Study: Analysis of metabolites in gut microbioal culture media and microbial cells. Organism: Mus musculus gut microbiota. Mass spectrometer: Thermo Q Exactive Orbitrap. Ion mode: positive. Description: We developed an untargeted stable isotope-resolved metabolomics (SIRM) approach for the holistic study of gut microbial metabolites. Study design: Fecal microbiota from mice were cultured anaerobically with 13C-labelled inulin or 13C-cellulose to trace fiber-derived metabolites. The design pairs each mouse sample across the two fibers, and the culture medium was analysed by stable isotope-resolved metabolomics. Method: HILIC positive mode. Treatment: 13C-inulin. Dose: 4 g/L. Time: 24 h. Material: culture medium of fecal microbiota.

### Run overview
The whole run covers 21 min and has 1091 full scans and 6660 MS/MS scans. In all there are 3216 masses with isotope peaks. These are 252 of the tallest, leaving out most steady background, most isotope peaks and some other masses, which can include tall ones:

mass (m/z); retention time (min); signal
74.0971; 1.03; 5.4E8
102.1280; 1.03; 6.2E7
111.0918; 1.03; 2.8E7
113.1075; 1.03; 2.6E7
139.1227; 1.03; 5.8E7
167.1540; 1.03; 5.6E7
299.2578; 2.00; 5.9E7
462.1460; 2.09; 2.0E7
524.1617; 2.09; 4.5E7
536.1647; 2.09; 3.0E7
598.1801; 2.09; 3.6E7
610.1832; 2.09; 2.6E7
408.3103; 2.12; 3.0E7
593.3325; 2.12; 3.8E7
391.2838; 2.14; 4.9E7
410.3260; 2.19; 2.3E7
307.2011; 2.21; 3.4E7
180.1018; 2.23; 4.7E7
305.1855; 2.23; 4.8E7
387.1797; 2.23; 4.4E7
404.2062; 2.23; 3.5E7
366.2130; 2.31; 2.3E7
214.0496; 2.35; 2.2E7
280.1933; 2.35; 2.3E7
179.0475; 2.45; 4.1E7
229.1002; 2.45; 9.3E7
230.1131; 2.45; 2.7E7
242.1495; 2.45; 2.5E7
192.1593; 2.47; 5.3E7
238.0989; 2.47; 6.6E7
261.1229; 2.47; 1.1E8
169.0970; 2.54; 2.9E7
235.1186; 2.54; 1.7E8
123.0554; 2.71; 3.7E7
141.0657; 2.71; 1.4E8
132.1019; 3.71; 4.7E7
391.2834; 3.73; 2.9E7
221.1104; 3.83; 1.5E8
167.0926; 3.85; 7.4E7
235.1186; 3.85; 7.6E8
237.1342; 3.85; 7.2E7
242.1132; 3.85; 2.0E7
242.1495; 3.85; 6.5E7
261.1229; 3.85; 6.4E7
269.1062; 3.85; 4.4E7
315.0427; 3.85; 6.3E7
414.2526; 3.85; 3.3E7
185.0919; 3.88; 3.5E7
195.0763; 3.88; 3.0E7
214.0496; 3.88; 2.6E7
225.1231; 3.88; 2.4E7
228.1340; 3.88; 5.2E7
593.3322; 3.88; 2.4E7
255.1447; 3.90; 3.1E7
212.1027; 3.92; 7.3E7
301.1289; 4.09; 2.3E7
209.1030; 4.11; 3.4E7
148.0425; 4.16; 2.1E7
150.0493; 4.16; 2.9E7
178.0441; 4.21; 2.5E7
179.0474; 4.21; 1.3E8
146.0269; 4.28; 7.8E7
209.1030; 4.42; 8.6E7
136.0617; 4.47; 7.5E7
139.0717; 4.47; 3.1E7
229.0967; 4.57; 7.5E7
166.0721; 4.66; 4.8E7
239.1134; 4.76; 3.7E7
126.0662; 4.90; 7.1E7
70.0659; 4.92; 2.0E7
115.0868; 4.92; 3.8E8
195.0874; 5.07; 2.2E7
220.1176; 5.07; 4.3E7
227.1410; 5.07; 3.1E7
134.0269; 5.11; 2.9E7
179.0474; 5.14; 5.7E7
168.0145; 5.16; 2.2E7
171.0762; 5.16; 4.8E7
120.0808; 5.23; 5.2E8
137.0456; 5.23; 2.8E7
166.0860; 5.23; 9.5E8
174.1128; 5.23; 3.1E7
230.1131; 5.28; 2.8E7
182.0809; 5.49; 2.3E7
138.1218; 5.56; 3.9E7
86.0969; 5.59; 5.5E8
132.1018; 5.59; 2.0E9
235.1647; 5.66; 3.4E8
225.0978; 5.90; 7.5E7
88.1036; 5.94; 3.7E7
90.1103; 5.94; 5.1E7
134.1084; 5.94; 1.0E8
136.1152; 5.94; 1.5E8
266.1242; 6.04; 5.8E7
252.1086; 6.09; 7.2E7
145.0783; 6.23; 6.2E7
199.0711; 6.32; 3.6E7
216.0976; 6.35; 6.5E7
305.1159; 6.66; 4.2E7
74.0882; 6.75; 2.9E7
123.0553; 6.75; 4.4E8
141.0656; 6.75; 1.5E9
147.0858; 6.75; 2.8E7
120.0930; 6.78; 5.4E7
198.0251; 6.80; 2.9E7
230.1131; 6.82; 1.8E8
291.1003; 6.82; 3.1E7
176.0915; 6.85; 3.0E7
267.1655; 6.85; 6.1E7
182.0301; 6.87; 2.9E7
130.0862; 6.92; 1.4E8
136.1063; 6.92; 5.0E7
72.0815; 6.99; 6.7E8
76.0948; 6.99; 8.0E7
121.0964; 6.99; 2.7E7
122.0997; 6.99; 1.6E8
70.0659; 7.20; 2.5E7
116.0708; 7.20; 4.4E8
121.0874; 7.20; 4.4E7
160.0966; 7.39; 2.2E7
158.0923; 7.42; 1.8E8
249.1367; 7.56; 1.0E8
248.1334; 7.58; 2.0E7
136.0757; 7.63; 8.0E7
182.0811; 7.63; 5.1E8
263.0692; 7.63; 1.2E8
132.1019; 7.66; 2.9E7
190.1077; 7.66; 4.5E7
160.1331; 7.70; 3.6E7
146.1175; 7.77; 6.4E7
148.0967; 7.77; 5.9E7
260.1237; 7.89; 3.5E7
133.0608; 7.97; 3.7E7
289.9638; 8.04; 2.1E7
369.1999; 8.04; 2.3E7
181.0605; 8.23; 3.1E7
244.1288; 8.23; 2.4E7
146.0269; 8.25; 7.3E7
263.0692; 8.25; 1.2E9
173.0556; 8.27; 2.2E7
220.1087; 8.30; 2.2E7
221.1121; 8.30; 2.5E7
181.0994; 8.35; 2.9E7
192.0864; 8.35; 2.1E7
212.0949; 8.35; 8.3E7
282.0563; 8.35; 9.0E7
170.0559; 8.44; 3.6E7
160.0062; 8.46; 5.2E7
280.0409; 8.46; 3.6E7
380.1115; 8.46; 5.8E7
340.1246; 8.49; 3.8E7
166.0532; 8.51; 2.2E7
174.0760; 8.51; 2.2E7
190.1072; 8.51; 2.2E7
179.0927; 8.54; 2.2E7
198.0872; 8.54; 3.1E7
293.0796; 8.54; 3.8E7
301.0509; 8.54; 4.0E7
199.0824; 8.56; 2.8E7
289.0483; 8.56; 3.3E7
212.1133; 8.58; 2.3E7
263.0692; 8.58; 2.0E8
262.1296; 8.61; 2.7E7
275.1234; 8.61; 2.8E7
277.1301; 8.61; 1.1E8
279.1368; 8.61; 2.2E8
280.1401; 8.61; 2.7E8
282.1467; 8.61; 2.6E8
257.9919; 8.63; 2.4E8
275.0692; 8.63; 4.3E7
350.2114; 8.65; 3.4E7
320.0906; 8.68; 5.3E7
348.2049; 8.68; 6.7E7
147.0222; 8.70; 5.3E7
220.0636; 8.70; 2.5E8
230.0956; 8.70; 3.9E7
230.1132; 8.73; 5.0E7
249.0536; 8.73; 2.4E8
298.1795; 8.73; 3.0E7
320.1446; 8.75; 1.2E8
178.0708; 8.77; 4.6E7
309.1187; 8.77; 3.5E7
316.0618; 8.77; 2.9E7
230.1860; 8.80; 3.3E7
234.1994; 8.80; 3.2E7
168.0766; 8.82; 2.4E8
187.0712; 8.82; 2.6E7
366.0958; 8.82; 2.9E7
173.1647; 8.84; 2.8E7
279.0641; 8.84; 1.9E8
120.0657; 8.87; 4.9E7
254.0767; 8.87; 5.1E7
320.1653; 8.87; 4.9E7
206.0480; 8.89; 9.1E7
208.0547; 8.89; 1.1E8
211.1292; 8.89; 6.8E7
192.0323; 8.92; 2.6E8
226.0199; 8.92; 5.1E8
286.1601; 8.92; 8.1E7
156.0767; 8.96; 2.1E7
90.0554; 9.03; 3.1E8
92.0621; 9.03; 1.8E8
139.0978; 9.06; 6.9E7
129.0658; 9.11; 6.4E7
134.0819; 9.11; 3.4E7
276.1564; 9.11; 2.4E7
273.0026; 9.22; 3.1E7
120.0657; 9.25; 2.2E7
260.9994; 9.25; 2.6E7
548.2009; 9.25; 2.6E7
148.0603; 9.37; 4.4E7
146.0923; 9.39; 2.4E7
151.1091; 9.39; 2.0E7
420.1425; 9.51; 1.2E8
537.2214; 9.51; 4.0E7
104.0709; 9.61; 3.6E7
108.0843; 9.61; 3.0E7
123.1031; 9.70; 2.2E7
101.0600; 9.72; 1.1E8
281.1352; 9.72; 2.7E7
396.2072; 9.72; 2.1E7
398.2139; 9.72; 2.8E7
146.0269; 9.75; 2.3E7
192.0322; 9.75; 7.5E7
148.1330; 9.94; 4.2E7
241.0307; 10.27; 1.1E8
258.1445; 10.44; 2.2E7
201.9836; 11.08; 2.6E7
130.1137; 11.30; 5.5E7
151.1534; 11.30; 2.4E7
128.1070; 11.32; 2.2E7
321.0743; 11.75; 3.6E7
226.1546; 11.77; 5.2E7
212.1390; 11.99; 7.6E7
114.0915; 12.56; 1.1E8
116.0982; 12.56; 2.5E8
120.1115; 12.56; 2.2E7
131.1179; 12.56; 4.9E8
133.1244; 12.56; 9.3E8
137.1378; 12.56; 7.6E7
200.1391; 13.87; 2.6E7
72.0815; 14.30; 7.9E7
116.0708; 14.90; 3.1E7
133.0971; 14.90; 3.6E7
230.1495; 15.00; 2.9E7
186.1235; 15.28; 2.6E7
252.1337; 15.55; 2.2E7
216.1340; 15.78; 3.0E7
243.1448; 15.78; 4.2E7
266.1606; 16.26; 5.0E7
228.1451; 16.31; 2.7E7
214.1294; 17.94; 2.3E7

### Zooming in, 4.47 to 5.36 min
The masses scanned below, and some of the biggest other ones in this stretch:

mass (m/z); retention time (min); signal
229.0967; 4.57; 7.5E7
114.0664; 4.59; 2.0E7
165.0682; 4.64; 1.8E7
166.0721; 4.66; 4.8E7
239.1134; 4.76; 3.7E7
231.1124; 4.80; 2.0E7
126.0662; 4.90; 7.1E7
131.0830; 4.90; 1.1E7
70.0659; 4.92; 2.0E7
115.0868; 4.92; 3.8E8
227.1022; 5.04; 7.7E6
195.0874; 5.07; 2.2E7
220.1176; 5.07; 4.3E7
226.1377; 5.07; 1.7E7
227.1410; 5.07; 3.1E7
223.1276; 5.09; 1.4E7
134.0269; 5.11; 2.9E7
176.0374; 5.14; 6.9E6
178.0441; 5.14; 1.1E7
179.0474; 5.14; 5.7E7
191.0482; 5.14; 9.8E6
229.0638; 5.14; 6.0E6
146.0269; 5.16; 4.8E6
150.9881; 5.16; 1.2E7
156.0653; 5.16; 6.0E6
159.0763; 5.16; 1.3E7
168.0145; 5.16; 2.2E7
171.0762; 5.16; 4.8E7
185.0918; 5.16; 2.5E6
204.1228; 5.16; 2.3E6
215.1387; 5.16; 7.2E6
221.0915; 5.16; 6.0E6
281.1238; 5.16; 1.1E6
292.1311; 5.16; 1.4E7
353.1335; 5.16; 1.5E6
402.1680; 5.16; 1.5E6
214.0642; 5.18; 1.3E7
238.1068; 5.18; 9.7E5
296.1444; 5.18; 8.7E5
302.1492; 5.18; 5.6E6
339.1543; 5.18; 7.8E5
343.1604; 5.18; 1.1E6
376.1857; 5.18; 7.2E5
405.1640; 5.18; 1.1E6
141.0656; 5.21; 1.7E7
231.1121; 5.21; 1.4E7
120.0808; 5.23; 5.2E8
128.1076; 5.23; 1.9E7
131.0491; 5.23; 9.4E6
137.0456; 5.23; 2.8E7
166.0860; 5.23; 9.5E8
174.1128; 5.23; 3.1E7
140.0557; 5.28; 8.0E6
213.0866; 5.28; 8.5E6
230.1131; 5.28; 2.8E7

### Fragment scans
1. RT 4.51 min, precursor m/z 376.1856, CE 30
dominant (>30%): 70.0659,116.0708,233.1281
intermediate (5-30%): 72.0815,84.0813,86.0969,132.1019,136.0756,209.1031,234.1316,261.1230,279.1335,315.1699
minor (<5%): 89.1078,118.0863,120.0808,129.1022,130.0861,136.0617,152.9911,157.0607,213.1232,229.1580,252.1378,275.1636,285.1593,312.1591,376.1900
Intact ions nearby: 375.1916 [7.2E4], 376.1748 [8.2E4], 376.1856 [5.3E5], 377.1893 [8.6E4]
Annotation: [M+H]+ of C19H25N3O5; a weak lead is Pro-Tyr-Pro, O=C(NC(Cc1ccc(O)cc1)C(=O)N1CCCC1C(=O)O)C1CCCN1 or something close to it. (p = 0.52).
Candidates for C19H25N3O5 [M+H]+, with the chance of each:
  0.41 Pro-Tyr-Pro, O=C(NC(Cc1ccc(O)cc1)C(=O)N1CCCC1C(=O)O)C1CCCN1
  0.59 not listed
Peak assignments:
  70.0659 C4H8N+
  72.0815 C4H10N+
  84.0813 C5H10N+
  86.0969 C5H12N+
  116.0708 C5H10NO2+
  120.0808 C8H10N+
  130.0861 C6H12NO2+
  132.1019 C6H14NO2+
  136.0756 C8H10NO+
  233.1281 C13H17N2O2+
  261.1230 C14H17N2O3+
  279.1335 C14H19N2O4+ (loss of C5H7NO)
  315.1699 C18H23N2O3+ (loss of CH3NO2)
  376.1900 C19H26N3O5+ (precursor)

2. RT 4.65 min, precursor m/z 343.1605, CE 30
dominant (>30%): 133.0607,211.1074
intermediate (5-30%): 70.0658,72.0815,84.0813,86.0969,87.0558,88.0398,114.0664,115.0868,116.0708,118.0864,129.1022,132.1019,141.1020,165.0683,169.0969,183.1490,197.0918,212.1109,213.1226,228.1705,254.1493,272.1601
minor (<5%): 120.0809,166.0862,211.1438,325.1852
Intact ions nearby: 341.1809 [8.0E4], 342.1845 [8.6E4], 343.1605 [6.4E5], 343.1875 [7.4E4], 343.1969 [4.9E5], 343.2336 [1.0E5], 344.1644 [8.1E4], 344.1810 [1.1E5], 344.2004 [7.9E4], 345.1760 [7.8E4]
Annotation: Ion C14H23N4O6+, likely [M+H]+ of C14H22N4O6; structure open. (p = 0.78) The spectrum may be mixed.
Peak assignments:
  70.0658 C4H8N+
  72.0815 C4H10N+
  84.0813 C5H10N+
  86.0969 C5H12N+
  87.0558 C3H7N2O+
  88.0398 C3H6NO2+
  114.0664 C4H8N3O+
  115.0868 C5H11N2O+
  116.0708 C5H10NO2+
  118.0864 C5H12NO2+
  120.0809 C8H10N+
  129.1022 C6H13N2O+
  132.1019 C6H14NO2+
  133.0607 C4H9N2O3+
  141.1020 C7H13N2O+
  166.0862 C9H12NO2+
  169.0969 C8H13N2O2+
  183.1490 C10H19N2O+
  197.0918 C9H13N2O3+
  211.1074 C10H15N2O3+
  211.1438 C11H19N2O2+
  228.1705 C11H22N3O2+
  254.1493 C12H20N3O3+ (loss of C2H3NO3)
  272.1601 C12H22N3O4+ (loss of C2HNO2)

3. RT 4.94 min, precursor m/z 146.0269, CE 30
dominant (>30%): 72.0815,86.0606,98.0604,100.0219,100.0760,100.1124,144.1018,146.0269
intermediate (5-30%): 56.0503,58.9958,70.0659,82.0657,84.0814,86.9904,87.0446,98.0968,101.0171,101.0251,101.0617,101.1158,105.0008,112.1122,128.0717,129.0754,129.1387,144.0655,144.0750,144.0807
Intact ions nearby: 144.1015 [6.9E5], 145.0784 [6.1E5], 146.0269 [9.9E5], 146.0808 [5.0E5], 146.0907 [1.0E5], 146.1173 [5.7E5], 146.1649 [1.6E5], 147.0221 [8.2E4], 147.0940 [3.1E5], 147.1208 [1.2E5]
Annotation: Ion C5H8NO2S+, likely [M+H]+ of C5H7NO2S; structure open. The spectrum may be mixed.

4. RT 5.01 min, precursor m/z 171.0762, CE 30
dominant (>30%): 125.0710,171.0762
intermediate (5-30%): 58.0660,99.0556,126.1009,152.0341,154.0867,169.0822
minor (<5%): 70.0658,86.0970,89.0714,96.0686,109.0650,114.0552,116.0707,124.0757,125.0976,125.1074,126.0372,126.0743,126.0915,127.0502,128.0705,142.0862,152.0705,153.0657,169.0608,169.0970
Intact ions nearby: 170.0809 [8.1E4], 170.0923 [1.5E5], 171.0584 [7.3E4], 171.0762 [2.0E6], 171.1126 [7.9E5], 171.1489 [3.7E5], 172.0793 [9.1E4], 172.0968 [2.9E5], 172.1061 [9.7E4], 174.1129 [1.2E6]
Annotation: Ion C7H11N2O3+, likely [M+H]+ of C7H10N2O3; structure open. (p = 0.92).
Candidates for C7H10N2O3 [M+H]+, with the chance of each:
  0.29 1-methyl-5-imidazolelactic acid, Cn1cncc1CC(O)C(=O)O
  0.71 not listed
Peak assignments:
  58.0660 C3H8N+
  70.0658 C4H8N+
  89.0714 C3H9N2O+ (loss of C4H2O2)
  99.0556 C4H7N2O+ (loss of C3H4O2)
  114.0552 C5H8NO2+ (loss of C2H3NO)
  116.0707 C5H10NO2+ (loss of C2HNO)
  125.0710 C6H9N2O+ (loss of CH2O2)
  127.0502 C5H7N2O2+ (loss of C2H4O)
  128.0705 C6H10NO2+ (loss of HNCO)
  153.0657 C7H9N2O2+ (loss of H2O)
  171.0762 C7H11N2O3+ (precursor)

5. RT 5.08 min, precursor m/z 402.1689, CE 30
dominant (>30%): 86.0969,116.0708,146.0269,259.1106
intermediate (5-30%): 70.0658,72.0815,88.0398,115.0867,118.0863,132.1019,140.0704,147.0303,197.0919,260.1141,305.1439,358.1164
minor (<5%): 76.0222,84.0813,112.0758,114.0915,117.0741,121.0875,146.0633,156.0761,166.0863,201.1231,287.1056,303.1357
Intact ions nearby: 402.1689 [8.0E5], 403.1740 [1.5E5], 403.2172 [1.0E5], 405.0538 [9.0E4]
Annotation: Low-mass fragments fit 140.0704 C7H10NO2+, 132.1019 C6H14NO2+, 118.0863 C5H12NO2+, 116.0708 C5H10NO2+, 115.0867 C5H11N2O+, 88.0398 C3H6NO2+, 86.0969 C5H12N+, 72.0815 C4H10N+, 70.0658 C4H8N+. Commonly read as 86.0969 (leucine or isoleucine immonium), 70.0658 (proline immonium), though other structures fit. Formula candidates: C17H28N3O6S+, score 0.41. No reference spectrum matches.

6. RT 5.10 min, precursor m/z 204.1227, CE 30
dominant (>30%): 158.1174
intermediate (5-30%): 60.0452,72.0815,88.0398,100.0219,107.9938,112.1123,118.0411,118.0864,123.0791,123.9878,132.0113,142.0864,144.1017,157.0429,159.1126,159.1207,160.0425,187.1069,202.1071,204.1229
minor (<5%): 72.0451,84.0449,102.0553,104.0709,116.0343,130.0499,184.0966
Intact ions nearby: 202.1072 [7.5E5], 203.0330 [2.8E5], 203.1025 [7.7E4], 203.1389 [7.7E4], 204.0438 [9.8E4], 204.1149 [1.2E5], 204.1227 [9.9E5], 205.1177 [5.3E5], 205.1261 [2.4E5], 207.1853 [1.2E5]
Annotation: Ion formula C9H18NO4+; adduct and structure open. (p = 1.00). Class: Carboxylic acids and derivatives.
Peak assignments:
  60.0452 C2H6NO+
  72.0815 C4H10N+
  84.0449 C4H6NO+
  88.0398 C3H6NO2+
  102.0553 C4H8NO2+
  104.0709 C4H10NO2+
  112.1123 C7H14N+ (loss of C2H4O4)
  116.0343 C4H6NO3+ (loss of C5H12O)
  118.0864 C5H12NO2+ (loss of C4H6O2)
  142.0864 C7H12NO2+ (loss of C2H6O2)
  144.1017 C7H14NO2+ (loss of C2H4O2)
  158.1174 C8H16NO2+ (loss of CH2O2)
  204.1229 C9H18NO4+ (precursor)

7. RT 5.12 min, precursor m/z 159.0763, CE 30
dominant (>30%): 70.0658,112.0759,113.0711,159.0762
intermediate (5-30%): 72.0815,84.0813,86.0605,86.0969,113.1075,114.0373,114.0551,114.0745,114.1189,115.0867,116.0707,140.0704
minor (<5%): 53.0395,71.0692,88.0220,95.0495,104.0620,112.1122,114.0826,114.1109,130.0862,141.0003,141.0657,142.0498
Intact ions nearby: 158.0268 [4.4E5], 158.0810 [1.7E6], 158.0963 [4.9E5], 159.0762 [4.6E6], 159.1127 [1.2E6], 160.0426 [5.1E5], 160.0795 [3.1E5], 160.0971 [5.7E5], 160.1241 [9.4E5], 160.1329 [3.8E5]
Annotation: Ion C6H11N2O3+, likely [M+H]+ of C6H10N2O3; structure open. (p = 0.72).
Peak assignments:
  70.0658 C4H8N+ (loss of C2H3NO3)
  72.0815 C4H10N+ (loss of C2HNO3)
  84.0813 C5H10N+ (loss of CHNO3)
  86.0605 C4H8NO+ (loss of C2H3NO2)
  113.0711 C5H9N2O+ (loss of CH2O2)
  114.0551 C5H8NO2+ (loss of CH3NO)
  115.0867 C5H11N2O+ (loss of CO2)
  116.0707 C5H10NO2+ (loss of HNCO)
  159.0762 C6H11N2O3+ (precursor)

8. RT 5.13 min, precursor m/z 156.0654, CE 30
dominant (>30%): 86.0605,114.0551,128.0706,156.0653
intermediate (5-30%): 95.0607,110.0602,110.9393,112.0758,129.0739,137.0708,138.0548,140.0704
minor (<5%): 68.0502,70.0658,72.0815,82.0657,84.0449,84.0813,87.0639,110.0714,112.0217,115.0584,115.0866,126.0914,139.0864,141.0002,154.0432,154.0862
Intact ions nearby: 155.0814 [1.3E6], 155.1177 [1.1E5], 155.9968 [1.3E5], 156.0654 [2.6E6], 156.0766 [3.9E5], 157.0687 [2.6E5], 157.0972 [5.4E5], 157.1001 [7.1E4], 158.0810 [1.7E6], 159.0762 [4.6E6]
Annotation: Ion formula C7H10NO3+; adduct and structure open. (p = 1.00).
Peak assignments:
  84.0449 C4H6NO+ (loss of C3H4O2)
  84.0813 C5H10N+ (loss of C2O3)
  86.0605 C4H8NO+ (loss of C3H2O2)
  110.0602 C6H8NO+ (loss of CH2O2)
  112.0758 C6H10NO+ (loss of CO2)
  114.0551 C5H8NO2+ (loss of C2H2O)
  128.0706 C6H10NO2+ (loss of CO)
  138.0548 C7H8NO2+ (loss of H2O)
  156.0653 C7H10NO3+ (precursor)

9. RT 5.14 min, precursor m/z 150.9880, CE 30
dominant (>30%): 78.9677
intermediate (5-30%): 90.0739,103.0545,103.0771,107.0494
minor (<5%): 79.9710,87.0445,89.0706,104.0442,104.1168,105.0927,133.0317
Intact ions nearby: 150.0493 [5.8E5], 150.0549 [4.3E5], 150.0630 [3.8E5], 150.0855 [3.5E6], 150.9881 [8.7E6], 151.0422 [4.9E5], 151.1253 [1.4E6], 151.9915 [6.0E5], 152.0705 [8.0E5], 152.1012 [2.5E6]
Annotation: Best ion formula, uncertain: C4H7O2S2+. (p = 0.64).
Peak assignments:
  78.9677 CH3S2+ (loss of C3H4O2)

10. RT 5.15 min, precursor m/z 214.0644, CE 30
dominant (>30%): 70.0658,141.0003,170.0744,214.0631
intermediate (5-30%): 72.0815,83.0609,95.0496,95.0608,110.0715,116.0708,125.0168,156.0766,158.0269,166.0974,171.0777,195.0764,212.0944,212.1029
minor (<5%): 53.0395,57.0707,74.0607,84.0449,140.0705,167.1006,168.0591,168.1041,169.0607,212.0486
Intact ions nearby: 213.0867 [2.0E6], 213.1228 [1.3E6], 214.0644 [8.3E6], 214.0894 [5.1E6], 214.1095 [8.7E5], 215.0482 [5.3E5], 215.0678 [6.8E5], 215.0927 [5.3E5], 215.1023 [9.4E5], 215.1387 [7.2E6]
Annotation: Ion C8H12N3O2S+, likely [M+H]+ of C8H11N3O2S; structure open. A better scan would help confirm this. (p = 0.73).
Peak assignments:
  53.0395 C4H5+
  57.0707 C4H9+
  70.0658 C4H8N+
  72.0815 C4H10N+
  74.0607 C3H8NO+
  83.0609 C4H7N2+
  84.0449 C4H6NO+
  95.0496 C6H7O+
  95.0608 C5H7N2+
  110.0715 C5H8N3+
  116.0708 C5H10NO2+ (loss of C3H2N2S)
  125.0168 C5H5N2S+ (loss of C3H7NO2)
  140.0705 C7H10NO2+ (loss of CH2N2S)
  141.0003 C6H5O2S+ (loss of C2H7N3)
  156.0766 C6H10N3O2+ (loss of C2H2S)
  158.0269 C6H8NO2S+ (loss of C2H4N2)
  166.0974 C8H12N3O+ (loss of OS)
  168.0591 C7H10N3S+ (loss of CH2O2)
  170.0744 C7H12N3S+ (loss of CO2)
  214.0631 C8H12N3O2S+ (precursor)

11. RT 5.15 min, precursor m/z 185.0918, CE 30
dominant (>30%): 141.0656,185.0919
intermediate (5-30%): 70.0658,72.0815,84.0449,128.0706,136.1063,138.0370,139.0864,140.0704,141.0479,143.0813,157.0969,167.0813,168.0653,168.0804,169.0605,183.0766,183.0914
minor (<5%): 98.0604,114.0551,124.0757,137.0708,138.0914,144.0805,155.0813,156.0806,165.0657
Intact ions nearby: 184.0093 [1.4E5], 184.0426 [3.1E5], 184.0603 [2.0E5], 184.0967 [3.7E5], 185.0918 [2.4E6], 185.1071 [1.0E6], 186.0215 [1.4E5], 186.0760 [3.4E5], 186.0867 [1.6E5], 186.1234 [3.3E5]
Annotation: Best ion formula, uncertain: C8H13N2O3+. (p = 0.63).
Peak assignments:
  70.0658 C4H8N+
  72.0815 C4H10N+
  84.0449 C4H6NO+
  98.0604 C5H8NO+ (loss of C3H5NO2)
  114.0551 C5H8NO2+ (loss of C3H5NO)
  124.0757 C7H10NO+ (loss of CH3NO2)
  128.0706 C6H10NO2+ (loss of C2H3NO)
  137.0708 C7H9N2O+ (loss of CH4O2)
  139.0864 C7H11N2O+ (loss of CH2O2)
  140.0704 C7H10NO2+ (loss of CH3NO)
  141.0656 C6H9N2O2+ (loss of C2H4O)
  143.0813 C6H11N2O2+ (loss of C2H2O)
  155.0813 C7H11N2O2+ (loss of CH2O)
  157.0969 C7H13N2O2+ (loss of CO)
  167.0813 C8H11N2O2+ (loss of H2O)
  168.0653 C8H10NO3+ (loss of NH3)
  169.0605 C7H9N2O3+ (loss of CH4)
  185.0919 C8H13N2O3+ (precursor)

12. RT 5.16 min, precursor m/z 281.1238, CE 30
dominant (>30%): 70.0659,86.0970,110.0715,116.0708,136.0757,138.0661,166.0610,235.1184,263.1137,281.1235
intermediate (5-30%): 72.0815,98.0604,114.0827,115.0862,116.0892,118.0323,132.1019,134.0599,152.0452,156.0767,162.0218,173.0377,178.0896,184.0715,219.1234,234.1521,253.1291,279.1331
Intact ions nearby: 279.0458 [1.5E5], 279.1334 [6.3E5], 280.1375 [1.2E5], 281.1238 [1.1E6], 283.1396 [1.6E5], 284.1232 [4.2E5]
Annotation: Ion C12H17N4O4+, likely [M+H]+ of C12H16N4O4; structure open. (p = 0.99). Class: Carboxylic acids and derivatives.
Candidates for C12H16N4O4 [M+H]+, with the chance of each:
  0.08 O=CN1CCCC1C(=O)NC(Cc1cnc[nH]1)C(=O)O (in silico)
  0.08 O=CNC(Cc1cnc[nH]1)C(=O)N1CCCC1C(=O)O (in silico)
  0.84 not listed
Peak assignments:
  70.0659 C4H8N+
  72.0815 C4H10N+
  86.0970 C5H12N+
  98.0604 C5H8NO+
  110.0715 C5H8N3+
  115.0862 C5H11N2O+
  116.0708 C5H10NO2+
  132.1019 C6H14NO2+
  134.0599 C8H8NO+
  136.0757 C8H10NO+
  138.0661 C6H8N3O+
  152.0452 C6H6N3O2+
  156.0767 C6H10N3O2+
  166.0610 C7H8N3O2+
  184.0715 C7H10N3O3+ (loss of C5H7NO)
  219.1234 C11H15N4O+ (loss of CH2O3)
  235.1184 C11H15N4O2+ (loss of CH2O2)
  253.1291 C11H17N4O3+ (loss of CO)
  263.1137 C12H15N4O3+ (loss of H2O)
  281.1235 C12H17N4O4+ (precursor)

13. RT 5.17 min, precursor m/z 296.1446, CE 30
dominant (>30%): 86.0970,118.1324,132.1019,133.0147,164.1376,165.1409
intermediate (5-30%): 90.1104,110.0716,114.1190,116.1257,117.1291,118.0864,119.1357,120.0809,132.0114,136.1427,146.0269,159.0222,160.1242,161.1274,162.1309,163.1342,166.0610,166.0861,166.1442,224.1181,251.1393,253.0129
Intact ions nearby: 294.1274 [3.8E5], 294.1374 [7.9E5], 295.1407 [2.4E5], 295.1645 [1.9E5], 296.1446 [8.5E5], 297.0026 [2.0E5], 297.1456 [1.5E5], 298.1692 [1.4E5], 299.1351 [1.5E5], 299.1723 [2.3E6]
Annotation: Low-mass fragments fit 132.1019 C6H14NO2+, 120.0809 C8H10N+, 118.0864 C5H12NO2+, 110.0716 C5H8N3+, 86.0970 C5H12N+. Commonly read as 86.0970 (leucine or isoleucine immonium), though other structures fit. No confident formula. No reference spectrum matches.

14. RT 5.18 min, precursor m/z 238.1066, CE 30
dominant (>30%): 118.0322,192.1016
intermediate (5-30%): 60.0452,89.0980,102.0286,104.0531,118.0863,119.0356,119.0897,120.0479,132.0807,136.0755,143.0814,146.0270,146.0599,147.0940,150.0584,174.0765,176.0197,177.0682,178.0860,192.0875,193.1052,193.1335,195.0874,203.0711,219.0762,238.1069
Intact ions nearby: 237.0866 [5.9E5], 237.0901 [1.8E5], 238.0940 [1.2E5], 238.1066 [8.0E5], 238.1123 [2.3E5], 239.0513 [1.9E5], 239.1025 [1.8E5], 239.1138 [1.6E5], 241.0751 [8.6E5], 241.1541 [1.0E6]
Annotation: Losses from the precursor: CH2O2 to 192.1016, C2H4O2 to 178.0860. Low-mass fragments fit 174.0765 C7H12NO4+, 143.0814 C6H11N2O2+, 132.0807 C9H10N+, 118.0863 C5H12NO2+. No confident formula. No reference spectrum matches.

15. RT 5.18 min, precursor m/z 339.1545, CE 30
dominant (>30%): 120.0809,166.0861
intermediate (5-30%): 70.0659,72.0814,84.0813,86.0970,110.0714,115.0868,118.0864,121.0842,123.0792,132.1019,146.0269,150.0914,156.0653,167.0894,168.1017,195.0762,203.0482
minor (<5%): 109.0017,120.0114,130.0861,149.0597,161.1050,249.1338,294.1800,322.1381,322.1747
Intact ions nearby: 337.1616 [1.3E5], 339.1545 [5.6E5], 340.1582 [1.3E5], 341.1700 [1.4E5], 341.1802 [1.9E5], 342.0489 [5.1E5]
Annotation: Best ion formula, uncertain: C16H23N2O6+. (p = 0.60).
Peak assignments:
  70.0659 C4H8N+
  72.0814 C4H10N+
  84.0813 C5H10N+
  86.0970 C5H12N+
  115.0868 C5H11N2O+
  118.0864 C5H12NO2+
  120.0809 C8H10N+
  130.0861 C6H12NO2+
  132.1019 C6H14NO2+
  149.0597 C9H9O2+
  150.0914 C9H12NO+
  156.0653 C7H10NO3+
  166.0861 C9H12NO2+
  168.1017 C9H14NO2+
  195.0762 C9H11N2O3+

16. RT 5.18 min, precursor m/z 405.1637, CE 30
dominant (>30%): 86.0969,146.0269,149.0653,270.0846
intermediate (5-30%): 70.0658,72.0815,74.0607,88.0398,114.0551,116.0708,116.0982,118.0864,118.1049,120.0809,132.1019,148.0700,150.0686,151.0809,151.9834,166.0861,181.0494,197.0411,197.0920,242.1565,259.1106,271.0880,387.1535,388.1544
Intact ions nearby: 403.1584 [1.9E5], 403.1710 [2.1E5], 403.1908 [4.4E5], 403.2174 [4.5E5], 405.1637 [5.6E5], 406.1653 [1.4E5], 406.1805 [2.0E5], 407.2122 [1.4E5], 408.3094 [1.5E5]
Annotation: Losses from the precursor: H2O to 387.1535. Low-mass fragments fit 132.1019 C6H14NO2+, 120.0809 C8H10N+, 118.0864 C5H12NO2+, 116.0708 C5H10NO2+, 114.0551 C5H8NO2+, 88.0398 C3H6NO2+, 86.0969 C5H12N+, 74.0607 C3H8NO+, 72.0815 C4H10N+, 70.0658 C4H8N+. Commonly read as 120.0809 (phenylalanine immonium), though other structures fit. No confident formula. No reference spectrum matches.

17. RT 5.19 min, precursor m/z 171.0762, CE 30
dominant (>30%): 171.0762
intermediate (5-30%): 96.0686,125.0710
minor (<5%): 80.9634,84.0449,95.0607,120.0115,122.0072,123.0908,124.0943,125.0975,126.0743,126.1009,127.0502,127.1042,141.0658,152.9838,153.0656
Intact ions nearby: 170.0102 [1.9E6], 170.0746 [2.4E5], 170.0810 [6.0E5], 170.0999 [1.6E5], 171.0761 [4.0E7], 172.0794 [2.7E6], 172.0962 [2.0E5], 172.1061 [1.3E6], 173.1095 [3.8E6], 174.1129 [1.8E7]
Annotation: Ion C7H11N2O3+, likely [M+H]+ of C7H10N2O3; structure open. A better scan would help confirm this. (p = 0.89).
Candidates for C7H10N2O3 [M+H]+, with the chance of each:
  0.26 1-methyl-5-imidazolelactic acid, Cn1cncc1CC(O)C(=O)O
  0.74 not listed
Peak assignments:
  95.0607 C5H7N2+ (loss of C2H4O3)
  125.0710 C6H9N2O+ (loss of CH2O2)
  127.0502 C5H7N2O2+ (loss of C2H4O)
  141.0658 C6H9N2O2+ (loss of CH2O)
  153.0656 C7H9N2O2+ (loss of H2O)
  171.0762 C7H11N2O3+ (precursor)

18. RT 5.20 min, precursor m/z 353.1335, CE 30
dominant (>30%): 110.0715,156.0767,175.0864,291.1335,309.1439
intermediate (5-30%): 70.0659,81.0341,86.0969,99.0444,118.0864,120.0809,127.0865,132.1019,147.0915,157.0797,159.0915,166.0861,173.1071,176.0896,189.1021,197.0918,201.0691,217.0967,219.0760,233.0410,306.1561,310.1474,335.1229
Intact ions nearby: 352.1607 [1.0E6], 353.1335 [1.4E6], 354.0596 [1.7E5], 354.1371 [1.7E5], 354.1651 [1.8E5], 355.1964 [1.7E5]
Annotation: [M+H]+ of C16H20N2O7; a weak lead is Cc1cc2nc(C(=O)O)c(=O)n(CC(O)C(O)C(O)CO)c2cc1C or something close to it. (p = 0.52).
Candidates for C16H20N2O7 [M+H]+, with the chance of each:
  0.31 Cc1cc2nc(C(=O)O)c(=O)n(CC(O)C(O)C(O)CO)c2cc1C
  0.69 not listed
Peak assignments:
  70.0659 C4H8N+
  81.0341 C5H5O+
  86.0969 C5H12N+
  99.0444 C5H7O2+
  118.0864 C5H12NO2+
  120.0809 C8H10N+
  127.0865 C6H11N2O+
  132.1019 C6H14NO2+
  147.0915 C9H11N2+
  159.0915 C10H11N2+
  166.0861 C9H12NO2+
  173.1071 C11H13N2+
  175.0864 C10H11N2O+
  189.1021 C11H13N2O+
  197.0918 C9H13N2O3+
  217.0967 C12H13N2O2+
  219.0760 C11H11N2O3+
  233.0410 C7H9N2O7+
  291.1335 C15H19N2O4+ (loss of CH2O3)
  309.1439 C15H21N2O5+ (loss of CO2)
  335.1229 C16H19N2O6+ (loss of H2O)

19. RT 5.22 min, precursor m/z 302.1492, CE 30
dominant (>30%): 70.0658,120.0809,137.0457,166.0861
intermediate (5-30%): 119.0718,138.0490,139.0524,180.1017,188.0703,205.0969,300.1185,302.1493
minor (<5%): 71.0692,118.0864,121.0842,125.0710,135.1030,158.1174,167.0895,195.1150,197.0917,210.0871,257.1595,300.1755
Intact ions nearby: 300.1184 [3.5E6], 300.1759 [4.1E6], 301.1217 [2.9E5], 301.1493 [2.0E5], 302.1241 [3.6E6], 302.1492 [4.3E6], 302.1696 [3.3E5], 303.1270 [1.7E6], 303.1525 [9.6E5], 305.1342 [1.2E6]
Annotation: Best ion formula, uncertain: C16H20N3O3+. The call may need more than this one scan. (p = 0.60).
Candidates for C16H19N3O3 [M+H]+, with the chance of each:
  0.36 prolyltryptophan, O=C(O)C(Cc1c[nH]c2ccccc12)NC(=O)C1CCCN1
  0.64 not listed
Peak assignments:
  70.0658 C4H8N+
  120.0809 C8H10N+
  166.0861 C9H12NO2+
  180.1017 C10H14NO2+
  188.0703 C11H10NO2+
  205.0969 C11H13N2O2+ (loss of C5H7NO)
  302.1493 C16H20N3O3+ (precursor)

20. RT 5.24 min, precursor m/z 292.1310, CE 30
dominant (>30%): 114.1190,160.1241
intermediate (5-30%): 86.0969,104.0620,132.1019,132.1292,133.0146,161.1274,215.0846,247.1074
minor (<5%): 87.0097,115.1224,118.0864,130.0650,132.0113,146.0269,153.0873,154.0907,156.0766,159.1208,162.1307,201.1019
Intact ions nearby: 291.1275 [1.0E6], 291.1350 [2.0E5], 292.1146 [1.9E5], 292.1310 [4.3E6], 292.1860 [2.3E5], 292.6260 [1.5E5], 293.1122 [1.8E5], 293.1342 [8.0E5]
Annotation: Low-mass fragments fit 132.1019 C6H14NO2+, 86.0969 C5H12N+. No confident formula. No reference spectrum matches.

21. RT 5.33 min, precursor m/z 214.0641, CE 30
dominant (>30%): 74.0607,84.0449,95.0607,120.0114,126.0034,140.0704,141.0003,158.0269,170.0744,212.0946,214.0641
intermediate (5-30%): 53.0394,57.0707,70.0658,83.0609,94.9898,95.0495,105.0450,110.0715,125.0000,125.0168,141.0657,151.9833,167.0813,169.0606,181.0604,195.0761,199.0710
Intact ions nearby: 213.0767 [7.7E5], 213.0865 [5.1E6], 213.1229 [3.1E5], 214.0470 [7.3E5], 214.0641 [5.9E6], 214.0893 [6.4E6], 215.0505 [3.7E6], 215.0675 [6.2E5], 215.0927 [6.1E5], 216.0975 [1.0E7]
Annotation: Ion C8H12N3O2S+, likely [M+H]+ of C8H11N3O2S; structure open. A better scan would help confirm this. (p = 0.73) The spectrum may be mixed.
Peak assignments:
  53.0394 C4H5+
  57.0707 C4H9+
  70.0658 C4H8N+
  74.0607 C3H8NO+
  83.0609 C4H7N2+
  84.0449 C4H6NO+
  95.0495 C6H7O+
  95.0607 C5H7N2+
  105.0450 C6H5N2+
  110.0715 C5H8N3+
  120.0114 C3H6NO2S+ (loss of C5H6N2)
  125.0168 C5H5N2S+ (loss of C3H7NO2)
  140.0704 C7H10NO2+ (loss of CH2N2S)
  141.0003 C6H5O2S+ (loss of C2H7N3)
  141.0657 C6H9N2O2+ (loss of C2H3NS)
  158.0269 C6H8NO2S+ (loss of C2H4N2)
  167.0813 C8H11N2O2+ (loss of HNS)
  170.0744 C7H12N3S+ (loss of CO2)
  214.0641 C8H12N3O2S+ (precursor)

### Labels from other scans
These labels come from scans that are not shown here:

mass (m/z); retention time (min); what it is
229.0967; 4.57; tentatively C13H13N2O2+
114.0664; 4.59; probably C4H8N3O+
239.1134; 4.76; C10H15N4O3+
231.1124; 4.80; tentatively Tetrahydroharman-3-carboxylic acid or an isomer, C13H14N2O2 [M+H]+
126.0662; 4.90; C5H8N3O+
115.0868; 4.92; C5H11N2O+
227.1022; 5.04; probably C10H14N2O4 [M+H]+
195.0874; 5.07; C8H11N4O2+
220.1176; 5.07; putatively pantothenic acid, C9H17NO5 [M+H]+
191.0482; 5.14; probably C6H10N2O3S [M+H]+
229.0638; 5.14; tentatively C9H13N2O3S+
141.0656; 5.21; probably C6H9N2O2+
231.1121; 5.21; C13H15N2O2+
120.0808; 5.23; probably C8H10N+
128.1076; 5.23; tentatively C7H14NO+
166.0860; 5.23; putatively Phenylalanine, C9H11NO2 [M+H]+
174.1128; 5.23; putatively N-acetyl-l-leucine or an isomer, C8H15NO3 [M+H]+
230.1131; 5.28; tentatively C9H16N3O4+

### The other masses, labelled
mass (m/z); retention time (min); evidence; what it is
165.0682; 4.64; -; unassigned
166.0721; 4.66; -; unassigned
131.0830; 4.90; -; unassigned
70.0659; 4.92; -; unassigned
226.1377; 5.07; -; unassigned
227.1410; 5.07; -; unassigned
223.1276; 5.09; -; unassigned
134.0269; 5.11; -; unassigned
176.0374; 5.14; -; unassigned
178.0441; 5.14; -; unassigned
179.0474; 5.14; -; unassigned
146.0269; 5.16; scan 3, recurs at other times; probably C5H7NO2S [M+H]+ (the spectrum may be mixed) (perhaps background, or a peak's tail)
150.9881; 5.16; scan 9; tentatively C4H7O2S2+
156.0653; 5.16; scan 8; C7H10NO3+
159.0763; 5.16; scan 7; probably C6H10N2O3 [M+H]+
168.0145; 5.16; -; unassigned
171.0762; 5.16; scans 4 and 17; probably C7H10N2O3 [M+H]+
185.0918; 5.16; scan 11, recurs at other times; tentatively C8H13N2O3+ (perhaps background, or a peak's tail)
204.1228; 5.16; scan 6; C9H18NO4+
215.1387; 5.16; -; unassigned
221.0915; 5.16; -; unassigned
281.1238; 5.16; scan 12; probably C12H16N4O4 [M+H]+
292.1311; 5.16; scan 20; unassigned
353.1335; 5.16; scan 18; tentatively Cc1cc2nc(C(=O)O)c(=O)n(CC(O)C(O)C(O)CO)c2cc1C or an isomer, C16H20N2O7 [M+H]+
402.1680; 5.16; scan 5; unassigned
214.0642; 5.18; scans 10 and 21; probably C8H11N3O2S [M+H]+
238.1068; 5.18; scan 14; unassigned
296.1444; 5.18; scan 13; unassigned
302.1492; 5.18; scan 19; tentatively C16H20N3O3+
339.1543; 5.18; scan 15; tentatively C16H23N2O6+
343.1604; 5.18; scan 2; probably C14H22N4O6 [M+H]+ (the spectrum may be mixed)
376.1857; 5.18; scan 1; tentatively Pro-Tyr-Pro or an isomer, C19H25N3O5 [M+H]+
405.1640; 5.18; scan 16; unassigned
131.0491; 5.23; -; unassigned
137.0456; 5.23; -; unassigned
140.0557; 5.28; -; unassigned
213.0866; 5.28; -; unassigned